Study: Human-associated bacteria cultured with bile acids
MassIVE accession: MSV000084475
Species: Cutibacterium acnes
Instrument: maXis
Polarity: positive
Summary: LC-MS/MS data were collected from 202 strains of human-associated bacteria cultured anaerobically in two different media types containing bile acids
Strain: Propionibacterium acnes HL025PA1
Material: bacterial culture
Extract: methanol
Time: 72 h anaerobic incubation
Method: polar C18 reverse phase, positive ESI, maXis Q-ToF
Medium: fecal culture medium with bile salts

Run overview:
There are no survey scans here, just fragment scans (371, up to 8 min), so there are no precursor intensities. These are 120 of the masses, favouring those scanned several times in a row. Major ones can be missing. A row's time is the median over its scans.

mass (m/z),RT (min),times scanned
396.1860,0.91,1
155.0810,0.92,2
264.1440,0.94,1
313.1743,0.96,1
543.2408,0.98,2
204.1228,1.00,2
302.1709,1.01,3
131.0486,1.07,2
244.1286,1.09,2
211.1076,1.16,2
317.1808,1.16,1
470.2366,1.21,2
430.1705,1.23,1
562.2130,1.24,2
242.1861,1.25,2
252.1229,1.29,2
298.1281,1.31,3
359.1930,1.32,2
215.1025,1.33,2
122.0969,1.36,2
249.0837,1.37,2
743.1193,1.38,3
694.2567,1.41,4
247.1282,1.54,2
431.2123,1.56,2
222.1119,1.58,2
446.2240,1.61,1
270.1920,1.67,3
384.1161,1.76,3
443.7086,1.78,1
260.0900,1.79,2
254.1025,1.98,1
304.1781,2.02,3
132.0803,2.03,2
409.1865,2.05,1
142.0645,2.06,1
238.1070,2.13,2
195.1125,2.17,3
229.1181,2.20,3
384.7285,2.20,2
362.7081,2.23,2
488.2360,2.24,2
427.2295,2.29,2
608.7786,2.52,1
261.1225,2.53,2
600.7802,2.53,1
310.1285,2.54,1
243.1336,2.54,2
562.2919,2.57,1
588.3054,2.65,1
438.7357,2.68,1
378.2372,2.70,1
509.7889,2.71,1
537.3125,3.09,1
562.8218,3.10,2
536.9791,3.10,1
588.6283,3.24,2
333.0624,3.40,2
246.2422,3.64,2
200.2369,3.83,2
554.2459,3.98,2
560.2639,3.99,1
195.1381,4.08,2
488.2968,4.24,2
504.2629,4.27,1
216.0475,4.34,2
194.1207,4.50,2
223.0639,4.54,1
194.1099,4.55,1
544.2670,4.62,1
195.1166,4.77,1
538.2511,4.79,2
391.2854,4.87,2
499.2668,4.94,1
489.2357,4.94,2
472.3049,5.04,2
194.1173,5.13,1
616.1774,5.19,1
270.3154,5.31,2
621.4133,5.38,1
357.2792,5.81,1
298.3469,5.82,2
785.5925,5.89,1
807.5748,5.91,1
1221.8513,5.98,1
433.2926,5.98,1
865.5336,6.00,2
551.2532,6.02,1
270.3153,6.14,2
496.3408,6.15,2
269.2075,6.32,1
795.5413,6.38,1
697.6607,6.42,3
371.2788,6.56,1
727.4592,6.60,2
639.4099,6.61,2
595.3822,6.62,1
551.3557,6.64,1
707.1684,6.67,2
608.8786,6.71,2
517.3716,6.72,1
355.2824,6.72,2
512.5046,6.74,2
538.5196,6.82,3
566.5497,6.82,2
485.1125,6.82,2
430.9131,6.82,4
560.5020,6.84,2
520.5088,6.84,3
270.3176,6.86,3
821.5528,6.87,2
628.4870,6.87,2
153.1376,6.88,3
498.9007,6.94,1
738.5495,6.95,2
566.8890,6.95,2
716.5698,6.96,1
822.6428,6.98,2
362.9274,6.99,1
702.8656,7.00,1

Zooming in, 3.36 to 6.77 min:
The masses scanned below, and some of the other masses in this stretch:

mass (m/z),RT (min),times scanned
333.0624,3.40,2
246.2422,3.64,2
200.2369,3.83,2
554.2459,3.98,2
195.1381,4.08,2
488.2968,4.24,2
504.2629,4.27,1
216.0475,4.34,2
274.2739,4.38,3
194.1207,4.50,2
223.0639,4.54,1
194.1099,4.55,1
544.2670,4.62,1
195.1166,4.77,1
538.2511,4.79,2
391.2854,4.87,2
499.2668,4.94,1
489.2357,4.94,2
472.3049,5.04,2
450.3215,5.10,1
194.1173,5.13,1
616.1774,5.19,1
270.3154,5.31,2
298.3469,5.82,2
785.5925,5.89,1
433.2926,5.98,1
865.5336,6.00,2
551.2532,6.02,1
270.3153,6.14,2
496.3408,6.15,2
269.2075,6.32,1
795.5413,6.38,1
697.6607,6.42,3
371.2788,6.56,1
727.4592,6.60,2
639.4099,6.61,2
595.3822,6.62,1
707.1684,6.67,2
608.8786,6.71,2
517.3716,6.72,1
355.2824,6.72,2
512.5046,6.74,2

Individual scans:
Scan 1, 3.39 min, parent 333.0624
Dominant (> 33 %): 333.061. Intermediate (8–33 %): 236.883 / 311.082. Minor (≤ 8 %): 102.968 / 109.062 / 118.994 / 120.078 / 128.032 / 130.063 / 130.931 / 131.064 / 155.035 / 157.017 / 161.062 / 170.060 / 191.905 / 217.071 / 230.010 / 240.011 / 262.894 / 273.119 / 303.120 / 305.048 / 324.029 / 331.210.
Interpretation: Tentative composition C12H14N4NaO4S+. Another ion of the same compound would help confirm this.

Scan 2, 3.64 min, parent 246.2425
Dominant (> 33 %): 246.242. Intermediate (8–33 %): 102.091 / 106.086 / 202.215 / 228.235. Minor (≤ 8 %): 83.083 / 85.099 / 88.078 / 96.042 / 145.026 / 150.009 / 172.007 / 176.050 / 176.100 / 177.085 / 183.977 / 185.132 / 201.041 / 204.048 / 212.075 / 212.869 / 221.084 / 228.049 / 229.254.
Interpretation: Likely formula C14H31NO2 ([M+H]+, ion C14H32NO2+).

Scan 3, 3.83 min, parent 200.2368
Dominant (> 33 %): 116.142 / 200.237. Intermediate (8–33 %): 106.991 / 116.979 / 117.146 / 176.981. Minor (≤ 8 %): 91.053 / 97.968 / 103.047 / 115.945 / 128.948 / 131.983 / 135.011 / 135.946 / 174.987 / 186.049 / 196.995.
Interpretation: Tentative composition C13H30N+.

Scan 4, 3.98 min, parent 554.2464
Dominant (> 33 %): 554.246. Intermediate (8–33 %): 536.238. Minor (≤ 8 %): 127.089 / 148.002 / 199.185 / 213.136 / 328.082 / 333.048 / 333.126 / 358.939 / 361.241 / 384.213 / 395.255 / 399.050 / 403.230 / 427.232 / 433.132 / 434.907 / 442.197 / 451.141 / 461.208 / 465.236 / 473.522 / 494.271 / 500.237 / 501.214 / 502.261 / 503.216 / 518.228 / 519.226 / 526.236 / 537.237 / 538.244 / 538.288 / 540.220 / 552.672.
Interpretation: Ranked ion formulas (unconfirmed): C27H35F3N3O6+ 0.11. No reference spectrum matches.

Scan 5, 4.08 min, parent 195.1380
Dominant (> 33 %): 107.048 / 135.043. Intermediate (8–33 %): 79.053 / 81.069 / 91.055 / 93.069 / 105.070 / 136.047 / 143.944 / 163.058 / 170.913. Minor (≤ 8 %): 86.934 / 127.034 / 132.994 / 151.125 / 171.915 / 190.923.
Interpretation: Likely formula C12H18O2 ([M+H]+, ion C12H19O2+). A better scan would help confirm this.
Fragment ions: m/z 79.053 C6H7+ | m/z 91.055 C7H7+ | m/z 93.069 C7H9+ | m/z 105.070 C8H9+ | m/z 107.048 C7H7O+
Chance of each structure for C12H18O2 [M+H]+: Sedanolide, CCCCC1OC(=O)C2=CCCCC21 (38%) | not listed (62%)

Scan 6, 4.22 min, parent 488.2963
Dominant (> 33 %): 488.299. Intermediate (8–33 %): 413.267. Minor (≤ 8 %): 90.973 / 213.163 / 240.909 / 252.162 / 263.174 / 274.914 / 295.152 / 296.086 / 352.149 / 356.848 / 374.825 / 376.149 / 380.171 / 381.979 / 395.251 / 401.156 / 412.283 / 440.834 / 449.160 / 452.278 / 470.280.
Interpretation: [M+Na]+ of C26H43NO6; a weak lead is glycocholic acid, CC(CCC(=O)NCC(=O)O)C1CCC2C3C(O)CC4CC(O)CCC4(C)C3CC(O)C12C or something close to it.

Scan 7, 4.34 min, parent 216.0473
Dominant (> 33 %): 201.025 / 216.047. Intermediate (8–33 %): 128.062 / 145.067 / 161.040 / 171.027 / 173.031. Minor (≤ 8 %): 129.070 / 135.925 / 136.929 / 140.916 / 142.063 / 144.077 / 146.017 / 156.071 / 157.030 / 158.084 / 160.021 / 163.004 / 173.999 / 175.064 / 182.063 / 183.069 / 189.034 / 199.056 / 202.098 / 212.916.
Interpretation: Tentative composition C12H10NOS+.
Fragment ions: m/z 128.062 C10H8+• | m/z 129.070 C10H9+ | m/z 160.021 C9H6NS+ | m/z 171.027 C11H7S+ | m/z 201.025 C11H7NOS+• | m/z 216.047 precursor
Chance of each structure for C12H9NOS [M+H]+: 5-(4-methoxyphenyl)thiophene-2-carbonitrile, COc1ccc(-c2ccc(C#N)s2)cc1 (10%) | not listed (90%)

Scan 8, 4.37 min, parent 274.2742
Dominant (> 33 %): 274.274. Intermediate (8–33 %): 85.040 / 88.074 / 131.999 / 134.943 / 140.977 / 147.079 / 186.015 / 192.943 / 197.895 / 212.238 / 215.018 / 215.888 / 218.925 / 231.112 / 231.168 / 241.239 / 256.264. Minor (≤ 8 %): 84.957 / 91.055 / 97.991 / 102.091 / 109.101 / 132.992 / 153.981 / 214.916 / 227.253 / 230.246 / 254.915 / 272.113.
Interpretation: Composition C16H36NO2+; not identified further.

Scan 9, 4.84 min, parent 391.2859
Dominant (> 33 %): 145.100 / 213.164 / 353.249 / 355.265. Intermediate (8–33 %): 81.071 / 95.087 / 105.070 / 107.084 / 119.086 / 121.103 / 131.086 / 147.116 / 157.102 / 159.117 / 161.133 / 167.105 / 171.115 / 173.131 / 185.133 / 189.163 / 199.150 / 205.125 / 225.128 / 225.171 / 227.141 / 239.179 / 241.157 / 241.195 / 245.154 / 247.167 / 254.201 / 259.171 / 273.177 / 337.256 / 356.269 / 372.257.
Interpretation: Composition C24H39O4+; not identified further. A better scan would help confirm this.

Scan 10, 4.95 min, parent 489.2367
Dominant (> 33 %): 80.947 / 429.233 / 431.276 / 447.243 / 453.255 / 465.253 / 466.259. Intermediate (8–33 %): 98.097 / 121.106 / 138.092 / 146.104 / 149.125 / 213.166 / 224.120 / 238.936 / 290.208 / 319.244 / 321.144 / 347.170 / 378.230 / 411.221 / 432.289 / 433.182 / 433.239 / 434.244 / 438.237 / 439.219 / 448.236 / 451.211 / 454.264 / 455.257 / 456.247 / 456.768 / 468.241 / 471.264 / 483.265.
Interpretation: By mass alone: 98.097 C6H12N+. No confident formula. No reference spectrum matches.

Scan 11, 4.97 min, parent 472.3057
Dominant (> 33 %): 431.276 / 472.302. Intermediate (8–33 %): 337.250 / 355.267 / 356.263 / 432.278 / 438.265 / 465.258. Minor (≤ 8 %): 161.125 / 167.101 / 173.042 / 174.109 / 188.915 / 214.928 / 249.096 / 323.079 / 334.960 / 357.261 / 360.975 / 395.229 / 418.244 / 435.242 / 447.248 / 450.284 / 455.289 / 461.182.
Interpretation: Likely formula C26H43NO5 ([M+Na]+, ion C26H43NNaO5+). A better scan would help confirm this.
Fragment ions: m/z 173.042 C5H10NaO5+ | m/z 472.302 precursor
Chance of each structure for C26H43NO5 [M+Na]+: glycodeoxycholic acid, CC(CCC(=O)NCC(=O)O)C1CCC2C3CCC4CC(O)CCC4(C)C3CC(O)C12C (23%) | CC(CCC(=O)O)C1CCC2C3CCC4CC(OC(=O)CN)CCC4(C)C3CC(O)C12C (5%) | not listed (72%)

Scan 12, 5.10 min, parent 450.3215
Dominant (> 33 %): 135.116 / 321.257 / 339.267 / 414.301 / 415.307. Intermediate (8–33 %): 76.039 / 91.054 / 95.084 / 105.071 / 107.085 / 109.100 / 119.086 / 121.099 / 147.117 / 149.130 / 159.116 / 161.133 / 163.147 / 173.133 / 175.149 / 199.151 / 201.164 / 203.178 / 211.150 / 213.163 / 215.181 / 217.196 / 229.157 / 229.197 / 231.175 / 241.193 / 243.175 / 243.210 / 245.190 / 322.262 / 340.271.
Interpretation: Appears at about the same time as scan 11, and the two masses fit one molecule, C26H43NO5, as [M+Na]+ there and [M+H]+ here. Glycoursodeoxycholic acid, CC(CCC(=O)NCC(=O)O)C1CCC2C3C(O)CC4CC(O)CCC4(C)C3CCC12C or a close isomer (C26H43NO5, [M+H]+). Class: Steroids and steroid derivatives.
Fragment ions: m/z 76.039 C2H6NO2+ | m/z 91.054 C7H7+ | m/z 105.071 C8H9+ | m/z 107.085 C8H11+ | m/z 119.086 C9H11+ | m/z 135.116 C10H15+ | m/z 147.117 C11H15+ | m/z 159.116 C12H15+ | m/z 163.147 C12H19+ | m/z 173.133 C13H17+ | m/z 201.164 C15H21+ | m/z 203.178 C15H23+ | m/z 213.163 C16H21+ | m/z 217.196 C16H25+ | m/z 229.157 C16H21O+ | m/z 241.193 C18H25+ | m/z 243.210 C18H27+ | m/z 245.190 C17H25O+ | m/z 321.257 C24H33+ | m/z 339.267 C24H35O+ | m/z 414.301 C26H40NO3+
Chance of each structure for C26H43NO5 [M+H]+: Glycoursodeoxycholic acid, CC(CCC(=O)NCC(=O)O)C1CCC2C3C(O)CC4CC(O)CCC4(C)C3CCC12C (35%) | glycodeoxycholic acid, CC(CCC(=O)NCC(=O)O)C1CCC2C3CCC4CC(O)CCC4(C)C3CC(O)C12C (10%) | Glycohyodeoxycholic acid, CC(CCC(=O)NCC(=O)O)C1CCC2C3CC(O)C4CC(O)CCC4(C)C3CCC12C (5%) | not listed (50%)

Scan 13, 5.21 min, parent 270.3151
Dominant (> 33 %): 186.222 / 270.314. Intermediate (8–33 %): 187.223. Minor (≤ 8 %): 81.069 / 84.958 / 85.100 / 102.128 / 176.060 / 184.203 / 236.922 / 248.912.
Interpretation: Composition C18H40N+; not identified further. A better scan would help confirm this.
Fragment ions: m/z 85.100 C6H13+ | m/z 102.128 C6H16N+ | m/z 186.222 C12H28N+ | m/z 270.314 precursor

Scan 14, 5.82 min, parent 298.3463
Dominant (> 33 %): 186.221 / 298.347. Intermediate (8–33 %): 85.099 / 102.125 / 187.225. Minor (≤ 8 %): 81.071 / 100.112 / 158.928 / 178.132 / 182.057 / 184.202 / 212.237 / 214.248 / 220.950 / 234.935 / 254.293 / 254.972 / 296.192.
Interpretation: Composition C20H44N+; not identified further. A better scan would help confirm this.
Fragment ions: m/z 186.221 C12H28N+ | m/z 212.237 C14H30N+ | m/z 298.347 precursor

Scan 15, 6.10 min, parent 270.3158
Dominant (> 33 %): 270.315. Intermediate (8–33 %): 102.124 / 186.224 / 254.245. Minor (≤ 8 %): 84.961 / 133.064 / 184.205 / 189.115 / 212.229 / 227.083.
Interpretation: Composition C18H40N+; not identified further. A better scan would help confirm this.

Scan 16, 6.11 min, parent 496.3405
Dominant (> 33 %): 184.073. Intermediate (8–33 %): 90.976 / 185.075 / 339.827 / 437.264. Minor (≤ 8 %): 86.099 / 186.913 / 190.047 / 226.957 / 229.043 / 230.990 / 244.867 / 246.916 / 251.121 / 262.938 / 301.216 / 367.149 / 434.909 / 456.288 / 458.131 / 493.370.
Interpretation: Tentative composition C24H51NO7P+.
Fragment ions: m/z 184.073 C5H15NO4P+ | m/z 190.047 C3H13NO6P+ | m/z 437.264 C21H42O7P+

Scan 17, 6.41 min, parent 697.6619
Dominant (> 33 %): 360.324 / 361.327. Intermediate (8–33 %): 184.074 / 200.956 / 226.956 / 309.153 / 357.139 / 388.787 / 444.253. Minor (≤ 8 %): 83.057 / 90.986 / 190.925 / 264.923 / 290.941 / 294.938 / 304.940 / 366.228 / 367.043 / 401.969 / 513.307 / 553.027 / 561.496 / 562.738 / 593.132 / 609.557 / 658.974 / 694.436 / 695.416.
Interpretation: Tentative composition C44H86N2NaO2+. A better scan would help confirm this.

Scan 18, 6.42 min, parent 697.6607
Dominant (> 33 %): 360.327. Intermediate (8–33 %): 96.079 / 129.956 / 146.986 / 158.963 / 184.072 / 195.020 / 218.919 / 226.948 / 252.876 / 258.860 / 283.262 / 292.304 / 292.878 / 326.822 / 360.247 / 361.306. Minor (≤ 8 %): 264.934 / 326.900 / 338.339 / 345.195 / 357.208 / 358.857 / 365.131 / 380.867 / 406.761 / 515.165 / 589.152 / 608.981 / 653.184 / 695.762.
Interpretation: Tentative composition C44H86N2NaO2+. A better scan would help confirm this.
Fragment ions: m/z 96.079 C4H11NNa+ | m/z 283.262 C18H35O2+ | m/z 338.339 C22H44NO+ | m/z 360.327 C24H42NO+ | m/z 361.306 C22H42NaO2+

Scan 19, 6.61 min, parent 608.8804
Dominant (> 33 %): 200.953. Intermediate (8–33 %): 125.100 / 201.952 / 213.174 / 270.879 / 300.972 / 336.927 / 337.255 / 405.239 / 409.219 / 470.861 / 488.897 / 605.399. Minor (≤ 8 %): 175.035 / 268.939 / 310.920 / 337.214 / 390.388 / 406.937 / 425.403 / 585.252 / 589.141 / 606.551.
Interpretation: Reads as inorganic or metal-containing ion. A better scan would help confirm this.

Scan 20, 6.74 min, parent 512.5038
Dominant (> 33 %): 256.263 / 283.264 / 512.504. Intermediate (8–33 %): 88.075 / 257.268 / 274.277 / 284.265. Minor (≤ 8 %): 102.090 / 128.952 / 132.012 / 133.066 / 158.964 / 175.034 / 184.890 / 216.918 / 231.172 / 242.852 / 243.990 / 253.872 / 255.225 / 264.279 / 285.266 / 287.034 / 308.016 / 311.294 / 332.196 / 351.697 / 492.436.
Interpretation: Composition C32H66NO3+; not identified further. A better scan would help confirm this.
Fragment ions: m/z 88.075 C4H10NO+ | m/z 102.090 C5H12NO+ | m/z 256.263 C16H34NO+ | m/z 283.264 C18H35O2+ | m/z 512.504 precursor

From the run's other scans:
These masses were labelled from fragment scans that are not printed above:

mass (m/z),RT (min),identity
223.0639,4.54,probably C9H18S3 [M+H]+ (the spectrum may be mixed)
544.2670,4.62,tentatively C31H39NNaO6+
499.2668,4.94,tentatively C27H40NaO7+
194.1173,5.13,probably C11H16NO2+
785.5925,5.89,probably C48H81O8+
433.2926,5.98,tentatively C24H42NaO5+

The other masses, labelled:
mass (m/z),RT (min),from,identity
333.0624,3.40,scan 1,tentatively C12H14N4NaO4S+
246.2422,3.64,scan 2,probably C14H31NO2 [M+H]+
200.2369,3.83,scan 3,tentatively C13H30N+
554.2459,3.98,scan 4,unknown
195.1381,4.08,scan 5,probably C12H18O2 [M+H]+
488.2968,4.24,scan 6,"tentatively glycocholic acid or an isomer, C26H43NO6 [M+Na]+"
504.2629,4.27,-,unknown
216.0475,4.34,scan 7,tentatively C12H10NOS+
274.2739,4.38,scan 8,probably C16H36NO2+
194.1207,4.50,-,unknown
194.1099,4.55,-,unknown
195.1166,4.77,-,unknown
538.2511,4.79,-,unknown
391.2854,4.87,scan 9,probably C24H39O4+
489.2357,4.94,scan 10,unknown
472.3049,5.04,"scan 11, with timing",probably [M+Na]+ of the molecule that gives 450.3215 (Glycoursodeoxycholic acid or an isomer)
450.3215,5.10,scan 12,"Glycoursodeoxycholic acid or an isomer, C26H43NO5 [M+H]+"
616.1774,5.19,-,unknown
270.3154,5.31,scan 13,probably C18H40N+
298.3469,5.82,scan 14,probably C20H44N+
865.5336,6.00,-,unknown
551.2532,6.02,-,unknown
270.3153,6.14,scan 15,probably C18H40N+
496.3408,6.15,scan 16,tentatively C24H51NO7P+
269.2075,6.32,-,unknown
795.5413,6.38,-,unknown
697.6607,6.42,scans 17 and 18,tentatively C44H86N2NaO2+
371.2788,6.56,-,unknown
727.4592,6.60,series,"likely an ethoxylated polymer, one of a series with steps of C2H4O"
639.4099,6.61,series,"likely an ethoxylated polymer, one of a series with steps of C2H4O"
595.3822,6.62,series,"likely an ethoxylated polymer, one of a series with steps of C2H4O"
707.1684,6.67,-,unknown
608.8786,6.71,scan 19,probably an inorganic or metal-containing ion
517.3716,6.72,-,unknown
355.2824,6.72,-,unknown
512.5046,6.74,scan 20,probably C32H66NO3+

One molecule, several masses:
- At 5.10 min, 2 masses probably come from one molecule, Glycoursodeoxycholic acid or an isomer (C26H43NO5): 450.3215 [M+H]+ and 472.3049 [M+Na]+.